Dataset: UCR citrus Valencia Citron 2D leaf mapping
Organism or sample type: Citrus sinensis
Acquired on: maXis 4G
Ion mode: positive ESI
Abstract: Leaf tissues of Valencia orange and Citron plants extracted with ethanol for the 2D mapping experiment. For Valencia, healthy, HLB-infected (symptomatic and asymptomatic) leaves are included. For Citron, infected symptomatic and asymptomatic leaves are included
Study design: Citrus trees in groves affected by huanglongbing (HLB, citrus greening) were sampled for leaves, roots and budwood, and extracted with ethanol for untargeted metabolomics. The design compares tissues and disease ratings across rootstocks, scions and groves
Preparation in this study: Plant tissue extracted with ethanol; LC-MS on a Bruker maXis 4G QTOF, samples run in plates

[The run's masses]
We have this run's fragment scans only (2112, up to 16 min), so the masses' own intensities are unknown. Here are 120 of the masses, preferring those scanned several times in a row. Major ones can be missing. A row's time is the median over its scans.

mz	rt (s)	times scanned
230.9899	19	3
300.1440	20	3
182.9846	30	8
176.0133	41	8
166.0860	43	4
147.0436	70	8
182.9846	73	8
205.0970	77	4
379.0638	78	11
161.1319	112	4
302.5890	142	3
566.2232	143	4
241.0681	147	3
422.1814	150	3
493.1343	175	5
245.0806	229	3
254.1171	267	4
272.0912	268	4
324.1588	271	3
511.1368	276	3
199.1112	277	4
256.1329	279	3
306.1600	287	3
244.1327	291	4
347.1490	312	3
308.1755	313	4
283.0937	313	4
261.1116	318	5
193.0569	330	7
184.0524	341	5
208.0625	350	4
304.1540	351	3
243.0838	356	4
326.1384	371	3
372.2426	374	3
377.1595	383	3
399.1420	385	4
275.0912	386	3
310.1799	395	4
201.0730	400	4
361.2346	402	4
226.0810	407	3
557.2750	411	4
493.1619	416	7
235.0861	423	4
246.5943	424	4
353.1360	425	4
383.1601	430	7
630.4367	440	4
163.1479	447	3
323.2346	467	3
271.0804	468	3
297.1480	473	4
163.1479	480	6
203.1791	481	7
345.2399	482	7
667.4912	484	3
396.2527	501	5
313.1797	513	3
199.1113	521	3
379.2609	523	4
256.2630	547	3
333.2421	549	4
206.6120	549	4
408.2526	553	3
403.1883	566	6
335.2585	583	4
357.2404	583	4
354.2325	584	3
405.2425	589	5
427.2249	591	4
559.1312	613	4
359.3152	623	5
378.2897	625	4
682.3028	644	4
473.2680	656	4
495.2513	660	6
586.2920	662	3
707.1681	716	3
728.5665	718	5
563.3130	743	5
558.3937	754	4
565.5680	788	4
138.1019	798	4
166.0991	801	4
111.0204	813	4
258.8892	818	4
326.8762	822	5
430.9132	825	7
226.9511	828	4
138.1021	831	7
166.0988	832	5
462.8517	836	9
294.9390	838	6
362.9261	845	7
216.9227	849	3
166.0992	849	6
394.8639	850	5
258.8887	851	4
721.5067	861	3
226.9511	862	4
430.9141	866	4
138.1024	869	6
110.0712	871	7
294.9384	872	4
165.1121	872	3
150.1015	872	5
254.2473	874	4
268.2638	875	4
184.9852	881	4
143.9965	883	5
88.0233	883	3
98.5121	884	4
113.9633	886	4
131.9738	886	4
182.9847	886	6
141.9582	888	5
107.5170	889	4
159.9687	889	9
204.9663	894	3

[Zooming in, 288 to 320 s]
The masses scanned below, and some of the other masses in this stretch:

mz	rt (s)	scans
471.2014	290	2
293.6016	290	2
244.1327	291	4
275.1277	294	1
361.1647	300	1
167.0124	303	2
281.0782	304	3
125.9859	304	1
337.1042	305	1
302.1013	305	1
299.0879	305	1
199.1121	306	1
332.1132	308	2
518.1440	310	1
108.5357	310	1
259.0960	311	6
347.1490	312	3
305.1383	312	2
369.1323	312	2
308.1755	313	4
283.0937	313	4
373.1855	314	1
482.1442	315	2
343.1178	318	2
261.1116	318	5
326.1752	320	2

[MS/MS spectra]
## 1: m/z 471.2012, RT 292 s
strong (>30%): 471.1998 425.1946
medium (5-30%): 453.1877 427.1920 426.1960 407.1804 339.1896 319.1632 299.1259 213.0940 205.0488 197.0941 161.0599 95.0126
Tentatively Limonin, CC1(C)OC2CC(=O)OCC23C1CC(=O)C1(C)C3CCC2(C)C(c3ccoc3)OC(=O)C3OC321 (C26H30O8, [M+H]+). (p = 0.57).
Chance of each structure for C26H30O8 [M+H]+: Limonin, CC1(C)OC2CC(=O)OCC23C1CC(=O)C1(C)C3CCC2(C)C(c3ccoc3)OC(=O)C3OC321, p=0.57; CC12COC3C1C(C)(C=CC(=O)O2)C1CCC2(C)C(c4ccoc4)OC(=O)C4OC42C1(C)C3O, p=0.12; CC1(O)CC2CC(=O)OCC23C1CC(=O)C1(C)C3CCC2(C)C(c3ccoc3)OC(=O)C3OC321, p=0.08; CC1(C)OC2CC(=O)OCC23C1CC(=O)C1(C)C3CCC2(C)C(c3ccco3)OC(=O)C3OC321, p=0.07; something else, p=0.16
Fragment ions: m/z 471.1998 C26H31O8+ precursor; m/z 453.1877 C26H29O7+; m/z 425.1946 C25H29O6+; m/z 299.1259 C18H19O4+; m/z 205.0488 C11H9O4+; m/z 197.0941 C14H13O+; m/z 161.0599 C10H9O2+; m/z 95.0126 C5H3O2+

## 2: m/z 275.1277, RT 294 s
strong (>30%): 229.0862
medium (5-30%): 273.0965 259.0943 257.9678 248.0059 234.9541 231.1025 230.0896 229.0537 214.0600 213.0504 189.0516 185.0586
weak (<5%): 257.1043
Best ion formula, uncertain: C16H19O4+. (p = 0.81).
Fragment ions: m/z 259.0943 C15H15O4+; m/z 231.1025 C14H15O3+; m/z 229.0862 C14H13O3+; m/z 185.0586 C12H9O2+

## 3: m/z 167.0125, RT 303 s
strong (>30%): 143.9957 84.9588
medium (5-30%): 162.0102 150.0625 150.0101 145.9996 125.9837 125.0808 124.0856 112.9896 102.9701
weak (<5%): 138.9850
Reads as inorganic or metal-containing ion. (p = 0.80)

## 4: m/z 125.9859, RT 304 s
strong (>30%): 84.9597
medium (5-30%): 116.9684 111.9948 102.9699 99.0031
Probably not a sample metabolite as such: calcium adduct ion, CaC3H4NO2+. (p = 0.85)

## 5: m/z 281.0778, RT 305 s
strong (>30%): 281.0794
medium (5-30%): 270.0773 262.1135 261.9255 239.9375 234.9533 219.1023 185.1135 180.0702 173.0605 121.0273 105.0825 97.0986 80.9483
Composition C15H14NaO4+; not identified further. This ion alone may not settle the call.

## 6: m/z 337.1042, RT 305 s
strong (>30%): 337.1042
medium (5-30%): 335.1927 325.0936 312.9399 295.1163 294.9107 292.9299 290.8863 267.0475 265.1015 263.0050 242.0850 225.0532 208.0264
Best ion formula, uncertain: C18H18NaO5+. This ion alone may not settle the call.

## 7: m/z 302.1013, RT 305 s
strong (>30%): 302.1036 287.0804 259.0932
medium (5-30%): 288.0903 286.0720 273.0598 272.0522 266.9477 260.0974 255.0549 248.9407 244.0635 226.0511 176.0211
Likely formula C16H15NO5 ([M+H]+, ion C16H16NO5+). This scan alone may not settle the call. (p = 0.87).
Chance of each structure for C16H15NO5 [M+H]+: Citrusinine I, COc1cc(O)c2c(=O)c3cccc(O)c3n(C)c2c1OC, p=0.22; Citpressine I, COc1cc(O)c2c(=O)c3ccc(O)c(OC)c3n(C)c2c1, p=0.11; 1,5-dihydroxy-2,3-dimethoxy-10-methyl-9-acridone, COc1cc2c(c(O)c1OC)c(=O)c1cccc(O)c1n2C, p=0.05; something else, p=0.62
Fragment ions: m/z 302.1036 C16H16NO5+ precursor; m/z 286.0720 C15H12NO5+; m/z 272.0522 C14H10NO5+; m/z 226.0511 C13H8NO3+

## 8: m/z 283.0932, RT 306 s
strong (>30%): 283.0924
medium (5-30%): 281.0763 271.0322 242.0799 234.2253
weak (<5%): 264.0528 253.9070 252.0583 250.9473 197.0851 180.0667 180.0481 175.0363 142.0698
Composition C15H16NaO4+; not identified further. This ion alone may not settle the call.

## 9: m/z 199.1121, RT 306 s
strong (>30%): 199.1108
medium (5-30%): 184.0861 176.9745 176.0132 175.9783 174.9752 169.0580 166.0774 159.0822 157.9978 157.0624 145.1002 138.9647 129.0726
Best ion formula, uncertain: C14H15O+.

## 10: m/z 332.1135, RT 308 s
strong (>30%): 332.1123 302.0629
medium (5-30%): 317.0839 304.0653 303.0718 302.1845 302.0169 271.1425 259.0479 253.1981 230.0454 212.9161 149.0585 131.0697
Best ion formula, uncertain: C17H18NO6+. (p = 0.58).
Fragment ions: m/z 332.1123 C17H18NO6+ precursor; m/z 302.0629 C15H12NO6+; m/z 230.0454 C12H8NO4+; m/z 149.0585 C9H9O2+; m/z 131.0697 C6H11O3+

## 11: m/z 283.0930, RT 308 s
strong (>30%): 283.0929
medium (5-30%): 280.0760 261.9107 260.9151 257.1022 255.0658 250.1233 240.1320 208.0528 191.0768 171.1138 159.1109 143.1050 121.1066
Composition C15H16NaO4+; not identified further. This ion alone may not settle the call.

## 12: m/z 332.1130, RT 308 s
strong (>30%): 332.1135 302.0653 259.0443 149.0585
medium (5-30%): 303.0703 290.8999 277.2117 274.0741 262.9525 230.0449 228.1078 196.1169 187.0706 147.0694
Best ion formula, uncertain: C17H18NO6+.

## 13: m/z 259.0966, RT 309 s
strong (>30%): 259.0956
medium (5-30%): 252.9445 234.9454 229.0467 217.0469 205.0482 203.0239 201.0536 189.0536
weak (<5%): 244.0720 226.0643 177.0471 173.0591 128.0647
Likely formula C15H14O4 ([M+H]+, ion C15H15O4+).

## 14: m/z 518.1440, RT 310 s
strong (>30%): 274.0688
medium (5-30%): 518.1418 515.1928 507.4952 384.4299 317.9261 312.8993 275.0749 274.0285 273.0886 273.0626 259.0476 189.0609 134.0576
Likely formula C28H23NO9 ([M+H]+, ion C28H24NO9+). (p = 0.91). Class: Quinolines and derivatives. This scan alone may not settle the call.
Chance of each structure for C28H23NO9 [M+H]+: COc1cc(O)c2c(=O)c3ccc(O)c(OC4c5c(ccc6ccc(=O)oc56)OC(C)(C)C4O)c3[nH]c2c1, p=0.23; something else, p=0.77
Fragment ions: m/z 518.1418 C28H24NO9+ precursor; m/z 274.0688 C14H12NO5+; m/z 273.0886 C19H13O2+

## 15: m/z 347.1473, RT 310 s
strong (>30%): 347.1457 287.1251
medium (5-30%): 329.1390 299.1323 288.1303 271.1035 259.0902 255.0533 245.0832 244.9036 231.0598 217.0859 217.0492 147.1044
Best ion formula, uncertain: C19H23O6+. (p = 0.58).
Fragment ions: m/z 347.1457 C19H23O6+ precursor; m/z 329.1390 C19H21O5+; m/z 287.1251 C17H19O4+; m/z 217.0859 C13H13O3+; m/z 217.0492 C12H9O4+

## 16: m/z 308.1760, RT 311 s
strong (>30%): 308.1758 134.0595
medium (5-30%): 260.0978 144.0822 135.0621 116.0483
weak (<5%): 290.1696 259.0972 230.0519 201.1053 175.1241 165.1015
Likely formula C19H21N3O ([M+H]+, ion C19H22N3O+). This scan alone may not settle the call. (p = 0.85).
Chance of each structure for C19H21N3O [M+H]+: Evodiamide, CNc1ccccc1C(=O)N(C)CCc1c[nH]c2ccccc12, p=0.16; something else, p=0.84
Fragment ions: m/z 308.1758 C19H22N3O+ precursor; m/z 165.1015 C9H13N2O+; m/z 134.0595 C8H8NO+; m/z 116.0483 C8H6N+

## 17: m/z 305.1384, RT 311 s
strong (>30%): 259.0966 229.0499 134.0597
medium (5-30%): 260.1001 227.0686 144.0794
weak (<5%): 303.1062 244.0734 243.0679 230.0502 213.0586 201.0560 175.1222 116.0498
Likely formula C17H20O5 ([M+H]+, ion C17H21O5+). (p = 0.87). Class: Coumarins and derivatives.
Fragment ions: m/z 259.0966 C15H15O4+; m/z 227.0686 C14H11O3+

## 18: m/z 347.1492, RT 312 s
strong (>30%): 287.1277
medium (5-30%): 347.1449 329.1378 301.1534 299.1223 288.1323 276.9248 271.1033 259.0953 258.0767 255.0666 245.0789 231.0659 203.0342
Best ion formula, uncertain: C19H23O6+. (p = 0.77).
Fragment ions: m/z 347.1449 C19H23O6+ precursor; m/z 329.1378 C19H21O5+; m/z 287.1277 C17H19O4+; m/z 259.0953 C15H15O4+; m/z 245.0789 C14H13O4+; m/z 231.0659 C13H11O4+; m/z 203.0342 C11H7O4+

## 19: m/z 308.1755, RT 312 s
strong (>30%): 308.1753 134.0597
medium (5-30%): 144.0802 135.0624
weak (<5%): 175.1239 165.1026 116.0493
[M+H]+ of C19H21N3O, probably Evodiamide, CNc1ccccc1C(=O)N(C)CCc1c[nH]c2ccccc12. (p = 0.74).
Chance of each structure for C19H21N3O [M+H]+: Evodiamide, CNc1ccccc1C(=O)N(C)CCc1c[nH]c2ccccc12, p=0.74; something else, p=0.26
Fragment ions: m/z 308.1753 C19H22N3O+ precursor; m/z 175.1239 C11H15N2+ (*N(C)CCc1c[nH]c2ccccc12); m/z 144.0802 C10H10N+ (*CCc1c[nH]c2ccccc12); m/z 134.0597 C8H8NO+ (*C(=O)c1ccccc1NC)

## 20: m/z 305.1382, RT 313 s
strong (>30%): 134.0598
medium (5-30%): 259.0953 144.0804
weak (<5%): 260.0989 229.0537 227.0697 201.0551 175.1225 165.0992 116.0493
Best ion formula, uncertain: C17H21O5+. Some main peaks are unassigned, so the spectrum may be mixed.

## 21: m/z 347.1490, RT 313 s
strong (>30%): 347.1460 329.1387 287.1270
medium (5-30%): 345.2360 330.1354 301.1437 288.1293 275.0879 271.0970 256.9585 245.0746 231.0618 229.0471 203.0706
Likely formula C19H22O6 ([M+H]+, ion C19H23O6+). This scan alone may not settle the call. (p = 0.75).
Chance of each structure for C19H22O6 [M+H]+: COc1cc2c(c3oc(=O)c(CCC(=O)O)c(C)c13)CCC(C)(C)O2, p=0.16; CCCc1cc(=O)oc2c(C(=O)CC(C)C)c(O)c3c(c12)OC(O)C3, p=0.03; something else, p=0.81
Fragment ions: m/z 347.1460 C19H23O6+ precursor; m/z 329.1387 C19H21O5+; m/z 301.1437 C18H21O4+; m/z 287.1270 C17H19O4+; m/z 271.0970 C16H15O4+; m/z 229.0471 C13H9O4+; m/z 203.0706 C12H11O3+

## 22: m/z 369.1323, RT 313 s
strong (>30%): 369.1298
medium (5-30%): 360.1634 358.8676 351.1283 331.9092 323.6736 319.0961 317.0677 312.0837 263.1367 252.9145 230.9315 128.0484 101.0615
Comes out with scan 21, and together they fit one molecule, C19H22O6, as [M+H]+ there and [M+Na]+ here. The ion is then C19H22NaO6+.

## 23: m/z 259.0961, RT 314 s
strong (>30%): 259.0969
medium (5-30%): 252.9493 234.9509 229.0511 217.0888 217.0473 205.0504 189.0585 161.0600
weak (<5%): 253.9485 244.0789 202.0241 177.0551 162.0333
Best ion formula, uncertain: C15H15O4+.

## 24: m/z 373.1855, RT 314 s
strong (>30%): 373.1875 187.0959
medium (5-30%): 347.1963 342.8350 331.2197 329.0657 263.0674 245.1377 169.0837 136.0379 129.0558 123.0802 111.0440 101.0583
Composition C18H29O8+; not identified further. This scan alone may not settle the call. (p = 0.94).
Fragment ions: m/z 373.1875 C18H29O8+ precursor; m/z 245.1377 C12H21O5+; m/z 187.0959 C9H15O4+; m/z 129.0558 C6H9O3+; m/z 123.0802 C8H11O+; m/z 111.0440 C6H7O2+; m/z 101.0583 C5H9O2+

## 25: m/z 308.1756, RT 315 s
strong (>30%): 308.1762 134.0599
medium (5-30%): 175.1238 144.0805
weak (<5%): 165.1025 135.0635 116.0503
[M+H]+ of C19H21N3O, probably Evodiamide, CNc1ccccc1C(=O)N(C)CCc1c[nH]c2ccccc12. (p = 0.74).
Chance of each structure for C19H21N3O [M+H]+: Evodiamide, CNc1ccccc1C(=O)N(C)CCc1c[nH]c2ccccc12, p=0.74; something else, p=0.26
Fragment ions: m/z 308.1762 C19H22N3O+ precursor; m/z 175.1238 C11H15N2+ (*N(C)CCc1c[nH]c2ccccc12); m/z 165.1025 C9H13N2O+ (*N(C)C(=O)c1ccccc1NC); m/z 144.0805 C10H10N+ (*CCc1c[nH]c2ccccc12); m/z 134.0599 C8H8NO+ (*C(=O)c1ccccc1NC)

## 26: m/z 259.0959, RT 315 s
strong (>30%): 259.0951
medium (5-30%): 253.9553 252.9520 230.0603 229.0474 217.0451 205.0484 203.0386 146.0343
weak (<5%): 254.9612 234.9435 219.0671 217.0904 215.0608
Best ion formula, uncertain: C15H15O4+.

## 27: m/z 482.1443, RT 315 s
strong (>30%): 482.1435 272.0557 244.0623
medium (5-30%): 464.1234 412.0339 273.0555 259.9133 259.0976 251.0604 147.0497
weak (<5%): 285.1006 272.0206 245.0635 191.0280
Likely formula C25H23NO9 ([M+H]+, ion C25H24NO9+). This scan alone may not settle the call. (p = 0.90).
Fragment ions: m/z 482.1435 C25H24NO9+ precursor; m/z 272.0557 C14H10NO5+; m/z 259.0976 C15H15O4+

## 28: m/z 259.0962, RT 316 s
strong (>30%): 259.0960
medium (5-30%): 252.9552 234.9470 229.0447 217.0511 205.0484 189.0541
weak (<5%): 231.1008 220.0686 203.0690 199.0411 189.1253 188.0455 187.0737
Composition C15H15O4+; not identified further.

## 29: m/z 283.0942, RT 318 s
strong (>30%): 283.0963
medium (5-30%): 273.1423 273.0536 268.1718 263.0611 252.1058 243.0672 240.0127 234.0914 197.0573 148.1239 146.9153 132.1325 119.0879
Composition C15H16NaO4+; not identified further. This ion alone may not settle the call.

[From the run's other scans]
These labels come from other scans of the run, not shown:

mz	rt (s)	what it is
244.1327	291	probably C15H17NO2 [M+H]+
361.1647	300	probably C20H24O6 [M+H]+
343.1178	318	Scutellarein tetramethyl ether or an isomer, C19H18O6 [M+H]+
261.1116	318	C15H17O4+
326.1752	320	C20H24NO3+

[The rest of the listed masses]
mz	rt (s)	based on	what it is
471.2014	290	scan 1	tentatively Limonin, C26H30O8 [M+H]+
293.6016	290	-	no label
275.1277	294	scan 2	tentatively C16H19O4+
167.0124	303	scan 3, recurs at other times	probably an inorganic or metal-containing ion (perhaps background, or a peak's tail)
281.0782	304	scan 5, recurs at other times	probably C15H14NaO4+ (perhaps background, or a peak's tail)
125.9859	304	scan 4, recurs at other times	probably a calcium adduct ion (perhaps background, or a peak's tail)
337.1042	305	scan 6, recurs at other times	tentatively C18H18NaO5+ (perhaps background, or a peak's tail)
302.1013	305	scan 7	probably C16H15NO5 [M+H]+
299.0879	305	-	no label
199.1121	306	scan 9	tentatively C14H15O+
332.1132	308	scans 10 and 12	tentatively C17H18NO6+
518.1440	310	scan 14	probably C28H23NO9 [M+H]+
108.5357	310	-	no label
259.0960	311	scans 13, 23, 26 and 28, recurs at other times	probably C15H14O4 [M+H]+ (perhaps background, or a peak's tail)
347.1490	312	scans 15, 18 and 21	probably C19H22O6 [M+H]+
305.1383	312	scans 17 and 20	probably C17H20O5 [M+H]+
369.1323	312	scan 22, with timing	probably [M+Na]+ of the molecule that gives 347.1490 (C19H22O6)
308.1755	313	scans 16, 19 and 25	likely Evodiamide, C19H21N3O [M+H]+
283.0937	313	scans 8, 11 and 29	probably C15H16NaO4+
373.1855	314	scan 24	probably C18H29O8+
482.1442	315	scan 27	probably C25H23NO9 [M+H]+

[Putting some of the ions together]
- At 312 s, 2 masses probably come from one molecule, C19H22O6: 347.1490 [M+H]+ and 369.1323 [M+Na]+.